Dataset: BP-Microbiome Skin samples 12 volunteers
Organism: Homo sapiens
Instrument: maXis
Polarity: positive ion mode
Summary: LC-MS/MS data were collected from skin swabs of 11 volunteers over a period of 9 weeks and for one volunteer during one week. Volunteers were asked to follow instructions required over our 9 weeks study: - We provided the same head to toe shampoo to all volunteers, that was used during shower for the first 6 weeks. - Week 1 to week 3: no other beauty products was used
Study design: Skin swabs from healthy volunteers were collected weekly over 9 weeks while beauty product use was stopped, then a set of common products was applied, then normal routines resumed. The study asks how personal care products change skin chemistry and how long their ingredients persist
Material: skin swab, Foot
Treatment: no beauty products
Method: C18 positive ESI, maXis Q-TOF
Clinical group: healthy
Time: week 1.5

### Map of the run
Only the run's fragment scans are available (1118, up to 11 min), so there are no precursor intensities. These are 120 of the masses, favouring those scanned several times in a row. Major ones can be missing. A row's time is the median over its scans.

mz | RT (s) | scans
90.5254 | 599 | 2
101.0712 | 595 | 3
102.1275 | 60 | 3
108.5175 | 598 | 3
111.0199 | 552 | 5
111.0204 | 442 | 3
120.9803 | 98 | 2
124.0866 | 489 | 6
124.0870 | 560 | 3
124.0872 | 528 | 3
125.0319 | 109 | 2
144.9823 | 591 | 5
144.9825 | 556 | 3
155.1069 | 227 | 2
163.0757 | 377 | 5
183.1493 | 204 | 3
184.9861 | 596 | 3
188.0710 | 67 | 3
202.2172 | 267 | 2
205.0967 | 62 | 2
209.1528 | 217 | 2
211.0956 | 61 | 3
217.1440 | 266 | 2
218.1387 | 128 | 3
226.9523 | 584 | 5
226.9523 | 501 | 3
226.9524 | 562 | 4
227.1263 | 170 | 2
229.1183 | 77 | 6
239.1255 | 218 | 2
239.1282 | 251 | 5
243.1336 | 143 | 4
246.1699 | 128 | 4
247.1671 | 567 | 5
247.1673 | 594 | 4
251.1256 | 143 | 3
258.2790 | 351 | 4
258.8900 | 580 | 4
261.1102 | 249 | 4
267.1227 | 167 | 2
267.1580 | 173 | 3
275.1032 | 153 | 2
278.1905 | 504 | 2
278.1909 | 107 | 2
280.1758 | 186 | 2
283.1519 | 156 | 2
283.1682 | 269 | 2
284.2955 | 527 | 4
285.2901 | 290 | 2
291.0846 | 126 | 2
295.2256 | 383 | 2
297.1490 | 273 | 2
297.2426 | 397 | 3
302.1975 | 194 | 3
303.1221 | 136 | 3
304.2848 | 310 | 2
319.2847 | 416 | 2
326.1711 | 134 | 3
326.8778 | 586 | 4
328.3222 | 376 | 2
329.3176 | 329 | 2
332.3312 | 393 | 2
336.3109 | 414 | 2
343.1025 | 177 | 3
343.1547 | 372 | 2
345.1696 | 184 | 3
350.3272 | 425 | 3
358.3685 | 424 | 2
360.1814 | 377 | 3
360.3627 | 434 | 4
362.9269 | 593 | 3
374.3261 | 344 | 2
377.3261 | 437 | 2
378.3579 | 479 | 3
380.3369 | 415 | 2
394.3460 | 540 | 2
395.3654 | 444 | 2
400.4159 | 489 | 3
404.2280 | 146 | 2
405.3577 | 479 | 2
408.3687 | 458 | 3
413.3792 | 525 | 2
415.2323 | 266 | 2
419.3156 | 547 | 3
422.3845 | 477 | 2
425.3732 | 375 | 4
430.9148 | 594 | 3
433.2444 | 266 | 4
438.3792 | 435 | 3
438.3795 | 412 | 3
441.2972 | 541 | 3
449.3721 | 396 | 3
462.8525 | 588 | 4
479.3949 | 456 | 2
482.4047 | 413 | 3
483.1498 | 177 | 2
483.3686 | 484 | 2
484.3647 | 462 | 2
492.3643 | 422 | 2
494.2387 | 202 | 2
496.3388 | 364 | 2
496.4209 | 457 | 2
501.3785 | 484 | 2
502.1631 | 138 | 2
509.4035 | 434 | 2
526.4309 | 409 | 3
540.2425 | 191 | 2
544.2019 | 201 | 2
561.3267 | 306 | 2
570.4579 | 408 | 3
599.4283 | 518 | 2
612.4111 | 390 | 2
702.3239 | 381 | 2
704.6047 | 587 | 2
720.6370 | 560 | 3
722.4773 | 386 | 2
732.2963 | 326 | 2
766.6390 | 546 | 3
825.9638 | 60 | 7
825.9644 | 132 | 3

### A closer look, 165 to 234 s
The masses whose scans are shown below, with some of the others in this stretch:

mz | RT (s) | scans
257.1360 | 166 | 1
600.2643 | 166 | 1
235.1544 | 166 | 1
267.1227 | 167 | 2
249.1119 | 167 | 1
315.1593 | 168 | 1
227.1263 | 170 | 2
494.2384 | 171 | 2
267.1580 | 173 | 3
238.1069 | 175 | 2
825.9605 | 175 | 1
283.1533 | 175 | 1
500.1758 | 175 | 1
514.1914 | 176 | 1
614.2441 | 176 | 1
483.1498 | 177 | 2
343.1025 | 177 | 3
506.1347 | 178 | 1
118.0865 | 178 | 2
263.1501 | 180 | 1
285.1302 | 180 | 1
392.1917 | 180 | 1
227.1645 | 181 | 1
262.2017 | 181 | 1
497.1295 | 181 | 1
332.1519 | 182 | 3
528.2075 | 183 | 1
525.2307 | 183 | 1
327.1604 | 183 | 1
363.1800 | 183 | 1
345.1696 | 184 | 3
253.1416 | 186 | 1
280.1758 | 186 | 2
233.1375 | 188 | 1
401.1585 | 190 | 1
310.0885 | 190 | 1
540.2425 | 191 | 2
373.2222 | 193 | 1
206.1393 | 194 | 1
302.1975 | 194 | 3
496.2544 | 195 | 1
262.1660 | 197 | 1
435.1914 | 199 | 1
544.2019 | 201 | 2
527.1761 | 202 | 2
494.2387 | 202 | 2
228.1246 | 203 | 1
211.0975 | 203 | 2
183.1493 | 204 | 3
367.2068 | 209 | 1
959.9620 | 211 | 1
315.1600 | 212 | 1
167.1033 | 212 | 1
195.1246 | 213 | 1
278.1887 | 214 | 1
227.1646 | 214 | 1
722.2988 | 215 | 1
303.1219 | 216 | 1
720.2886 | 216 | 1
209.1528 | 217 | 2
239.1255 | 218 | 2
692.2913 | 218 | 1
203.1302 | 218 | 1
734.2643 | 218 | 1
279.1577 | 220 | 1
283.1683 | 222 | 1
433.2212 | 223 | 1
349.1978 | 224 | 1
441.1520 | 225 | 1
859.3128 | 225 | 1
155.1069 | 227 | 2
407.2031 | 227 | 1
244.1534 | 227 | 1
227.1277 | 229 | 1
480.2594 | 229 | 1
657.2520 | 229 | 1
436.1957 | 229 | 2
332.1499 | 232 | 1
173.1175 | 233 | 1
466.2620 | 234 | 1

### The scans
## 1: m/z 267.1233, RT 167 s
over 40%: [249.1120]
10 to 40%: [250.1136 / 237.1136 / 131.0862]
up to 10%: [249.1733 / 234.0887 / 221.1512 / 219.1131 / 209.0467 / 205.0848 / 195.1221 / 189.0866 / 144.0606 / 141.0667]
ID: The ion is C14H19O5+. (p = 0.96).
Annotated peaks:
  131.0862 C10H11+
  205.0848 C12H13O3+ (C2H6O2 lost)
  237.1136 C13H17O4+ (CH2O lost)
  249.1120 C14H17O4+ (H2O lost)

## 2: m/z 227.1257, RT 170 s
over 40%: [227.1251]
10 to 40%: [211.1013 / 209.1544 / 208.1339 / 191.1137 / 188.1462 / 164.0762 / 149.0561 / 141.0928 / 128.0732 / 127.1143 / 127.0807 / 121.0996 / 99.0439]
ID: Tentative composition C10H20NaO4+. Another ion of the same compound would help confirm this.

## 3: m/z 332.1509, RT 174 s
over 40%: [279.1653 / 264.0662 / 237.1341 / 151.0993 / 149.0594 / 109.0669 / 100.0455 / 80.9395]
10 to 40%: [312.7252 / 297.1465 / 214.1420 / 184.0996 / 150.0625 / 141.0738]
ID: Tentative composition C18H22NO5+. This scan alone may not settle the call. Much of the strong signal is not assigned to this ion.

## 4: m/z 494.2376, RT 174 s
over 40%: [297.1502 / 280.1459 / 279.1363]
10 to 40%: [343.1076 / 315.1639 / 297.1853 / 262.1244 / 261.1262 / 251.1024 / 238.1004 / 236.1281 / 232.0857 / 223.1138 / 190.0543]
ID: Tentative composition C25H36NO9+. This scan alone may not settle the call. (p = 0.79).
Annotated peaks:
  236.1281 C13H18NO3+
  261.1262 C19H17O+
  262.1244 C18H16NO+
  297.1853 C20H25O2+
  315.1639 C12H27O9+

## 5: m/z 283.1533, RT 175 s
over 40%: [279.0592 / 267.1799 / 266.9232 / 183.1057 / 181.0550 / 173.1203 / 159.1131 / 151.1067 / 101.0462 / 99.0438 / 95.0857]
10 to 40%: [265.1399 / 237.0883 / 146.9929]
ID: Tentative composition C15H23O5+. This scan alone may not settle the call. Much of the strong signal is not assigned to this ion.

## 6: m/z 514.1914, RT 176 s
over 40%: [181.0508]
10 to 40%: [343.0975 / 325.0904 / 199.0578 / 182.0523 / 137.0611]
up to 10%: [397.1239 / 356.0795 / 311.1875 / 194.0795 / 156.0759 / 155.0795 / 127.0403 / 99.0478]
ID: Likely formula C23H28O12 ([M+NH4]+, ion C23H32NO12+). (p = 0.80).
Annotated peaks:
  181.0508 C9H9O4+
  194.0795 C10H12NO3+
  325.0904 C15H17O8+
  356.0795 C11H18NO12+
Possible structures for C23H28O12 [M+NH4]+ (probability):
  13% COc1cc(C(=O)OCC2OC(OCCc3ccc(O)c(O)c3)C(O)C(O)C2O)cc(OC)c1O
  9% COc1cc(CO)ccc1OC1OC(COC(=O)c2cc(OC)c(O)c(OC)c2)C(O)C(O)C1O
  6% COc1cc(C(=O)OCC2OC(Oc3cc(CCO)ccc3O)C(O)C(O)C2O)cc(OC)c1O
  6% COc1cc(C(=O)OCC2OC(Oc3ccc(CCO)cc3O)C(O)C(O)C2O)cc(OC)c1O
  66% something else

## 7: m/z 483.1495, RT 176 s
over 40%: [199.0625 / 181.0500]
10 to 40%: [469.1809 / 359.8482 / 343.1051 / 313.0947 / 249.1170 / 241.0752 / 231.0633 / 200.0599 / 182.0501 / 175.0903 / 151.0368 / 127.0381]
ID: Tentative composition C22H27O12+. Another ion of the same compound would help confirm this.

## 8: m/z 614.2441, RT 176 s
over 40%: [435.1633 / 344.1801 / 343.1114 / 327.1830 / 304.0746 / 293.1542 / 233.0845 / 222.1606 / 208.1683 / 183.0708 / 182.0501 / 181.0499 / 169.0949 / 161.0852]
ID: Tentative composition C28H40NO14+. (p = 0.73).
Annotated peaks:
  181.0499 C9H9O4+
  208.1683 C13H22NO+
  293.1542 C20H21O2+
  435.1633 C22H27O9+

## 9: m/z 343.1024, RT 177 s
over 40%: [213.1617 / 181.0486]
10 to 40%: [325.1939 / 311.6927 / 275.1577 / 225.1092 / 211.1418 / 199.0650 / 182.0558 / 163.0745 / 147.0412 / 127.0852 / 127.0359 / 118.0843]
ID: Tentative composition C15H19O9+. This scan alone may not settle the call. Much of the strong signal is not assigned to this ion.

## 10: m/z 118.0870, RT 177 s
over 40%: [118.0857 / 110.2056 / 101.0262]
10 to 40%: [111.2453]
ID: Tentative composition C5H12NO2+. This scan alone may not settle the call.

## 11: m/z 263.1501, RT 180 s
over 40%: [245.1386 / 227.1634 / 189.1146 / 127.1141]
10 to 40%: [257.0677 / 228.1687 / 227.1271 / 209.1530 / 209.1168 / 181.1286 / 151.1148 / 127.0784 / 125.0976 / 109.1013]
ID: The ion is C12H23O6+. This scan alone may not settle the call. Much of the strong signal is not assigned to this ion.

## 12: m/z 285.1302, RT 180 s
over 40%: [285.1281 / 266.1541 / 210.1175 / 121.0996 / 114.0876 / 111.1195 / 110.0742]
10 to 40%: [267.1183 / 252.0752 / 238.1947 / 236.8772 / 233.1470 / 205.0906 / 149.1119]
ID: Tentative composition C12H22NaO6+. Another ion of the same compound would help confirm this. Much of the strong signal is not assigned to this ion.

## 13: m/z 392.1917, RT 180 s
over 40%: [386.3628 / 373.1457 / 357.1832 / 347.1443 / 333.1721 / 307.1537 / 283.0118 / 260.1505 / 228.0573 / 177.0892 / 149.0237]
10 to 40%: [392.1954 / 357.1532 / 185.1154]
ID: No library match. No confident formula. Precursor loses H2O + NH3 to 357.1532, C5H8O4 to 260.1505.

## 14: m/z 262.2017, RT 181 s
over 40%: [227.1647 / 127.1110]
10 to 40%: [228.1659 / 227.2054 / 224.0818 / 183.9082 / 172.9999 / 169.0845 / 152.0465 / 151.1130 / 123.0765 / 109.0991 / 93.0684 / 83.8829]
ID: Tentative composition C13H28NO4+. Much of the strong signal is not assigned to this ion.

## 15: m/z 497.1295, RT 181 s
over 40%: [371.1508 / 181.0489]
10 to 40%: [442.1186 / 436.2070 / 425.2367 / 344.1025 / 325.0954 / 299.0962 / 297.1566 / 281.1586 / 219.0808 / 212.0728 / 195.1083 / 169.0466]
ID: Tentative composition C22H25O13+. This scan alone may not settle the call. Much of the strong signal is not assigned to this ion.

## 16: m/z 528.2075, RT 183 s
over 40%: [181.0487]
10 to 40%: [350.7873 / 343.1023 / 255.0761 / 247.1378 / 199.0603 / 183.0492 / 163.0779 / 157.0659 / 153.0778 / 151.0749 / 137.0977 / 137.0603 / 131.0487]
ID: Tentative composition C24H34NO12+. (p = 0.68).
Annotated peaks:
  131.0487 C9H7O+
  137.0603 C8H9O2+
  151.0749 C9H11O2+
  157.0659 C11H9O+
  181.0487 C9H9O4+
  183.0492 C5H11O7+
  199.0603 C9H11O5+
  343.1023 C15H19O9+
Possible structures for C24H30O12 [M+NH4]+ (probability):
  13% COc1cc(CC(CO)c2cc(C(=O)O)cc(OC)c2OC2OC(CO)C(O)C(O)C2O)ccc1O
  87% something else

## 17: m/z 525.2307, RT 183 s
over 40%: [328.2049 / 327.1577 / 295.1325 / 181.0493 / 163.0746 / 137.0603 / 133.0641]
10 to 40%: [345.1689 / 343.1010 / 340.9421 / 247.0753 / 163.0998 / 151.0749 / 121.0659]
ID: Likely formula C26H36O11 ([M+H]+, ion C26H37O11+). This scan alone may not settle the call. (p = 0.72).
Annotated peaks:
  121.0659 C8H9O+
  133.0641 C9H9O+
  137.0603 C8H9O2+
  151.0749 C9H11O2+
  163.0746 C10H11O2+
  181.0493 C9H9O4+
  247.0753 C17H11O2+
  327.1577 C20H23O4+
  343.1010 C15H19O9+
  345.1689 C20H25O5+
Possible structures for C26H36O11 [M+H]+ (probability):
  26% Secoisolariciresinol monoglucoside, COc1cc(CC(CO)C(COC2OC(CO)C(O)C(O)C2O)Cc2ccc(O)c(OC)c2)ccc1O
  14% COc1cc(CC(CO)C(CO)Cc2ccc(OC3OC(CO)C(O)C(O)C3O)c(OC)c2)ccc1O
  60% something else

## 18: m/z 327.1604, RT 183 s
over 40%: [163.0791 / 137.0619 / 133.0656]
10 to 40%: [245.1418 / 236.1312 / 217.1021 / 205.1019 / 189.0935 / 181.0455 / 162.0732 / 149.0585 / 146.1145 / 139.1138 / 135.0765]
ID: Tentative composition C20H23O4+. Much of the strong signal is not assigned to this ion.

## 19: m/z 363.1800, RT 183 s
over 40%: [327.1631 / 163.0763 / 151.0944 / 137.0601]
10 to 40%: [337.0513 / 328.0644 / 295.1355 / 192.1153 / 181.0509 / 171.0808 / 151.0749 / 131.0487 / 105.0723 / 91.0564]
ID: The ion is C20H27O6+.

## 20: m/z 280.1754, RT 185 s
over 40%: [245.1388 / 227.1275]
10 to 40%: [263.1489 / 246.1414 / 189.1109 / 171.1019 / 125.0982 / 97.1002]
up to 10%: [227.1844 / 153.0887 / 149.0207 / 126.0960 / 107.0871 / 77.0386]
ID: A weak lead: MG 9:1;O2, C12H22O6, [M+NH4]+. (p = 0.53).
Annotated peaks:
  77.0386 C6H5+
  97.1002 C7H13+
  171.1019 C9H15O3+
  189.1109 C9H17O4+ (C3H9NO2 lost)
  227.1275 C12H19O4+ (2 H2O + NH3 lost)
  245.1388 C12H21O5+ (H2O + NH3 lost)
  263.1489 C12H23O6+ (NH3 lost)

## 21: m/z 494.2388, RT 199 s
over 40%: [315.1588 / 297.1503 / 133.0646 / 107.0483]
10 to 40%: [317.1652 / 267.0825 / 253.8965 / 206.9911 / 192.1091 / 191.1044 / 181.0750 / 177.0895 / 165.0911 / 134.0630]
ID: The ion is C25H36NO9+. (p = 0.98).
Annotated peaks:
  107.0483 C7H7O+
  133.0646 C9H9O+
  165.0911 C10H13O2+
  177.0895 C11H13O2+
  267.0825 C20H11O+
  315.1588 C19H23O4+

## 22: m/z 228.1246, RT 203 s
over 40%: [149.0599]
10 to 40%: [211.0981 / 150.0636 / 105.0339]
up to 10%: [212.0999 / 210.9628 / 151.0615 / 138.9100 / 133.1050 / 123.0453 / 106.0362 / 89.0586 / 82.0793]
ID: [M+NH4]+ of C11H14O4, probably 2-(2-Hydroxyethoxy)ethyl benzoate, O=C(OCCOCCO)c1ccccc1. (p = 0.80). Class: Benzene and substituted derivatives.
Annotated peaks:
  105.0339 C7H5O+ benzoyl
  149.0599 C9H9O2+ (piece *CCOC(=O)c1ccccc1)
  211.0981 C11H15O4+ (NH3 lost)
Possible structures for C11H14O4 [M+NH4]+ (probability):
  80% 2-(2-Hydroxyethoxy)ethyl benzoate, O=C(OCCOCCO)c1ccccc1
  20% something else

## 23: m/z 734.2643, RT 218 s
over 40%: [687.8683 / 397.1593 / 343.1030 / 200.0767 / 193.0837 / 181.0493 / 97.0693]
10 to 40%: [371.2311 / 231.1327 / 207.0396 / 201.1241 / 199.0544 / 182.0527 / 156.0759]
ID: Tentative composition C35H44NO16+. This scan alone may not settle the call. (p = 0.77).
Annotated peaks:
  181.0493 C9H9O4+
  200.0767 C5H14NO7+
  343.1030 C15H19O9+
  397.1593 C30H21O+

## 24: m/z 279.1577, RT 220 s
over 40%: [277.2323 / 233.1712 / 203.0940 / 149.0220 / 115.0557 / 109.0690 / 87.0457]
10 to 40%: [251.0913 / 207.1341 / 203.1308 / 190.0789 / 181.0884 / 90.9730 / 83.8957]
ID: Tentative composition C16H23O4+. This scan alone may not settle the call. Much of the strong signal is not assigned to this ion.

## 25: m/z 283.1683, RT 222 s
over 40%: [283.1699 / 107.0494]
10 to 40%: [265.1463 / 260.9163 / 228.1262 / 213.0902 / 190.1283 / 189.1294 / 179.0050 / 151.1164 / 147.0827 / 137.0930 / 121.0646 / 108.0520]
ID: Tentative composition C19H23O2+. Much of the strong signal is not assigned to this ion.

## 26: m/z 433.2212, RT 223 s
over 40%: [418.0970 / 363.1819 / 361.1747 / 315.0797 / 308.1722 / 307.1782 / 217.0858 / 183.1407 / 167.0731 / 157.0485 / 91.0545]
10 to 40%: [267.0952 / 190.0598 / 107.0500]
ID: Tentative composition C24H33O7+. This scan alone may not settle the call. Much of the strong signal is not assigned to this ion.

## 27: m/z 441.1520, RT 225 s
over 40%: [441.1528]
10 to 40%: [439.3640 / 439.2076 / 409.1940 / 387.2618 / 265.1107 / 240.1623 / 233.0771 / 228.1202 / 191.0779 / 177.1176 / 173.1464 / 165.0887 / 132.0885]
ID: Tentative composition C22H26NaO8+. Another ion of the same compound would help confirm this. Much of the strong signal is not assigned to this ion.

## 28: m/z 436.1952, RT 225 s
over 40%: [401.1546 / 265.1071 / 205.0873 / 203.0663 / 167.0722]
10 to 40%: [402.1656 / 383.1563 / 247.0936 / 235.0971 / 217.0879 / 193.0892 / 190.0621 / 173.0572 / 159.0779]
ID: Tentative composition C22H30NO8+. (p = 0.85).
Annotated peaks:
  205.0873 C12H13O3+
  235.0971 C13H15O4+
  265.1071 C14H17O5+

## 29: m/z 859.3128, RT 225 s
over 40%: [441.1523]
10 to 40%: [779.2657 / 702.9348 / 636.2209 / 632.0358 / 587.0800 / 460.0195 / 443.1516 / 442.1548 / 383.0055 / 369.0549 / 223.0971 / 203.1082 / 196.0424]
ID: Tentative composition C44H52NaO16+. Another ion of the same compound would help confirm this. (p = 0.83).
Annotated peaks:
  203.1082 C13H15O2+
  223.0971 C12H15O4+
  587.0800 C28H20NaO13+

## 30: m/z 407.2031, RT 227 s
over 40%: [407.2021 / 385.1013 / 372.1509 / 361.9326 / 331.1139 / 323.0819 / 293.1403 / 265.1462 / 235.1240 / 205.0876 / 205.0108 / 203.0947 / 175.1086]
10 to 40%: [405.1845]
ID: Tentative composition C20H32NaO7+. This spectrum alone may not be enough to confirm it. Much of the strong signal is not assigned to this ion.

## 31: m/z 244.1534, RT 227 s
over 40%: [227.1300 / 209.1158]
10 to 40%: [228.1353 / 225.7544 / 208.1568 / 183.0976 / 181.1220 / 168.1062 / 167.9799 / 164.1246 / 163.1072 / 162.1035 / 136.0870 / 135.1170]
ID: Tentative composition C12H22NO4+.

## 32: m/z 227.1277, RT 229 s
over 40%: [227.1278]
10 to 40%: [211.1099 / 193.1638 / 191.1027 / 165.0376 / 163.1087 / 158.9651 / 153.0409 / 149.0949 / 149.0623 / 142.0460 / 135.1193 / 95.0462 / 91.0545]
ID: Tentative composition C12H19O4+. Much of the strong signal is not assigned to this ion.

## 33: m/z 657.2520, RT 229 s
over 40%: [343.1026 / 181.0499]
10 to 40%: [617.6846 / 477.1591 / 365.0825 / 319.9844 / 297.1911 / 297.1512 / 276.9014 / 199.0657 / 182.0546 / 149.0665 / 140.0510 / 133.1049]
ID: Tentative composition C34H41O13+. Another ion of the same compound would help confirm this.

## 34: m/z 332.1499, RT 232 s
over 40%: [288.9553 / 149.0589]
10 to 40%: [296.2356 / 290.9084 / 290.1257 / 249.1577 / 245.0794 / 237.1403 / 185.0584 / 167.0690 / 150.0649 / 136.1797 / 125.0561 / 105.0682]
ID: Tentative composition C18H22NO5+. This scan alone may not settle the call. Much of the strong signal is not assigned to this ion.

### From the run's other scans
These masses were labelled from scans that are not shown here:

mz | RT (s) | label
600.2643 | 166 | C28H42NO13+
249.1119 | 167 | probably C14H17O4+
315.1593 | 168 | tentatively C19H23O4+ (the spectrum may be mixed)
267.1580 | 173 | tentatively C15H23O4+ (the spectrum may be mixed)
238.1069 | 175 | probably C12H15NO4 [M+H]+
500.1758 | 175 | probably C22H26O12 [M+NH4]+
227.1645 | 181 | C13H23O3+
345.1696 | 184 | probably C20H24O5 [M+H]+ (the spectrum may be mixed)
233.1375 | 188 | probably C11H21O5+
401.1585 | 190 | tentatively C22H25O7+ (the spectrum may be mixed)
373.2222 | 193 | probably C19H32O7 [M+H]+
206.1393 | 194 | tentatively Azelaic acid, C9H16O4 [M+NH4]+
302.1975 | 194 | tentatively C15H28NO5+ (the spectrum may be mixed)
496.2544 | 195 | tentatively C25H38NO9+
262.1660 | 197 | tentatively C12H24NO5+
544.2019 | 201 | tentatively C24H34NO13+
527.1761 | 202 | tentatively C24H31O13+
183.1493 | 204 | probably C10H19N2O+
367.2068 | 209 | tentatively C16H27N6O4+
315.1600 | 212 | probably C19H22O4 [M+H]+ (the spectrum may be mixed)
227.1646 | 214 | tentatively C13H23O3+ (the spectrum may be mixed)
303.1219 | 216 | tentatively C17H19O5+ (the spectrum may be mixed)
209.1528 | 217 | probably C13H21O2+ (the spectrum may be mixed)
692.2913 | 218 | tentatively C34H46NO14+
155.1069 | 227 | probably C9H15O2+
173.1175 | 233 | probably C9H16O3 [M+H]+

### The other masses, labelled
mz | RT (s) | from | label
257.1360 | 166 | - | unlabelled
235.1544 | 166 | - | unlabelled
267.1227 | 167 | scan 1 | C14H19O5+
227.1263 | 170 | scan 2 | tentatively C10H20NaO4+
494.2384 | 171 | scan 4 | tentatively C25H36NO9+
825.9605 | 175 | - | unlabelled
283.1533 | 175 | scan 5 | tentatively C15H23O5+ (the spectrum may be mixed)
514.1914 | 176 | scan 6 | probably C23H28O12 [M+NH4]+
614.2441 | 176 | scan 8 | tentatively C28H40NO14+
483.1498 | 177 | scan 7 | tentatively C22H27O12+
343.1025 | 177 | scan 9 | tentatively C15H19O9+ (the spectrum may be mixed)
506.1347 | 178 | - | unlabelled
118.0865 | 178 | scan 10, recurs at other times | tentatively C5H12NO2+ (perhaps background, or a peak's tail)
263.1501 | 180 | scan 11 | probably C12H23O6+ (the spectrum may be mixed)
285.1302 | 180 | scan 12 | tentatively C12H22NaO6+ (the spectrum may be mixed)
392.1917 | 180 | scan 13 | unlabelled
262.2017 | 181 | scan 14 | tentatively C13H28NO4+ (the spectrum may be mixed)
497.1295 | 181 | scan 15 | tentatively C22H25O13+ (the spectrum may be mixed)
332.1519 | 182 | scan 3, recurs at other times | tentatively C18H22NO5+ (the spectrum may be mixed) (perhaps background, or a peak's tail)
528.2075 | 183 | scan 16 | tentatively C24H34NO12+
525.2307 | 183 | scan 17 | probably C26H36O11 [M+H]+
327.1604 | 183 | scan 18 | tentatively C20H23O4+ (the spectrum may be mixed)
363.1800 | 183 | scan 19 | probably C20H27O6+
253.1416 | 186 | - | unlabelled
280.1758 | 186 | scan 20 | tentatively MG 9:1;O2, C12H22O6 [M+NH4]+
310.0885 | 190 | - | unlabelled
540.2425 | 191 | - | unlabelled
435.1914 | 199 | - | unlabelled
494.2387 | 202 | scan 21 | C25H36NO9+
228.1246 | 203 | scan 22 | likely 2-(2-Hydroxyethoxy)ethyl benzoate, C11H14O4 [M+NH4]+, usually a lab contaminant
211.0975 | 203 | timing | probably [M+H]+ of the molecule that gives 228.1246 (likely 2-(2-Hydroxyethoxy)ethyl benzoate), usually a lab contaminant
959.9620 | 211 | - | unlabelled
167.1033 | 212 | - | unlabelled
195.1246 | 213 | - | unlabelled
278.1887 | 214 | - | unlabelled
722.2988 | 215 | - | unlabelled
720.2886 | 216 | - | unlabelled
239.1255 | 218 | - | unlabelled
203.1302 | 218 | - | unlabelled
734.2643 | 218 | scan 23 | tentatively C35H44NO16+
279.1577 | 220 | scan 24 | tentatively C16H23O4+ (the spectrum may be mixed)
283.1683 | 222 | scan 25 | tentatively C19H23O2+ (the spectrum may be mixed)
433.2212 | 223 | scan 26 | tentatively C24H33O7+ (the spectrum may be mixed)
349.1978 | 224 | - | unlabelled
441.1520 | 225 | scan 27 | tentatively C22H26NaO8+ (the spectrum may be mixed)
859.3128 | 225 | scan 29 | tentatively C44H52NaO16+
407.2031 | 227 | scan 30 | tentatively C20H32NaO7+ (the spectrum may be mixed)
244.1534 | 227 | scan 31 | tentatively C12H22NO4+
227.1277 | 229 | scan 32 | tentatively C12H19O4+ (the spectrum may be mixed)
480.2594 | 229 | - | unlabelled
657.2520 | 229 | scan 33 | tentatively C34H41O13+
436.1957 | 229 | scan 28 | tentatively C22H30NO8+
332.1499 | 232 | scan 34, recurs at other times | tentatively C18H22NO5+ (the spectrum may be mixed) (perhaps background, or a peak's tail)
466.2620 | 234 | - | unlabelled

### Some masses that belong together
- At 203 s, 2 masses probably come from one molecule, likely 2-(2-Hydroxyethoxy)ethyl benzoate (C11H14O4), usually a lab contaminant: 228.1246 [M+NH4]+ and 211.0975 [M+H]+.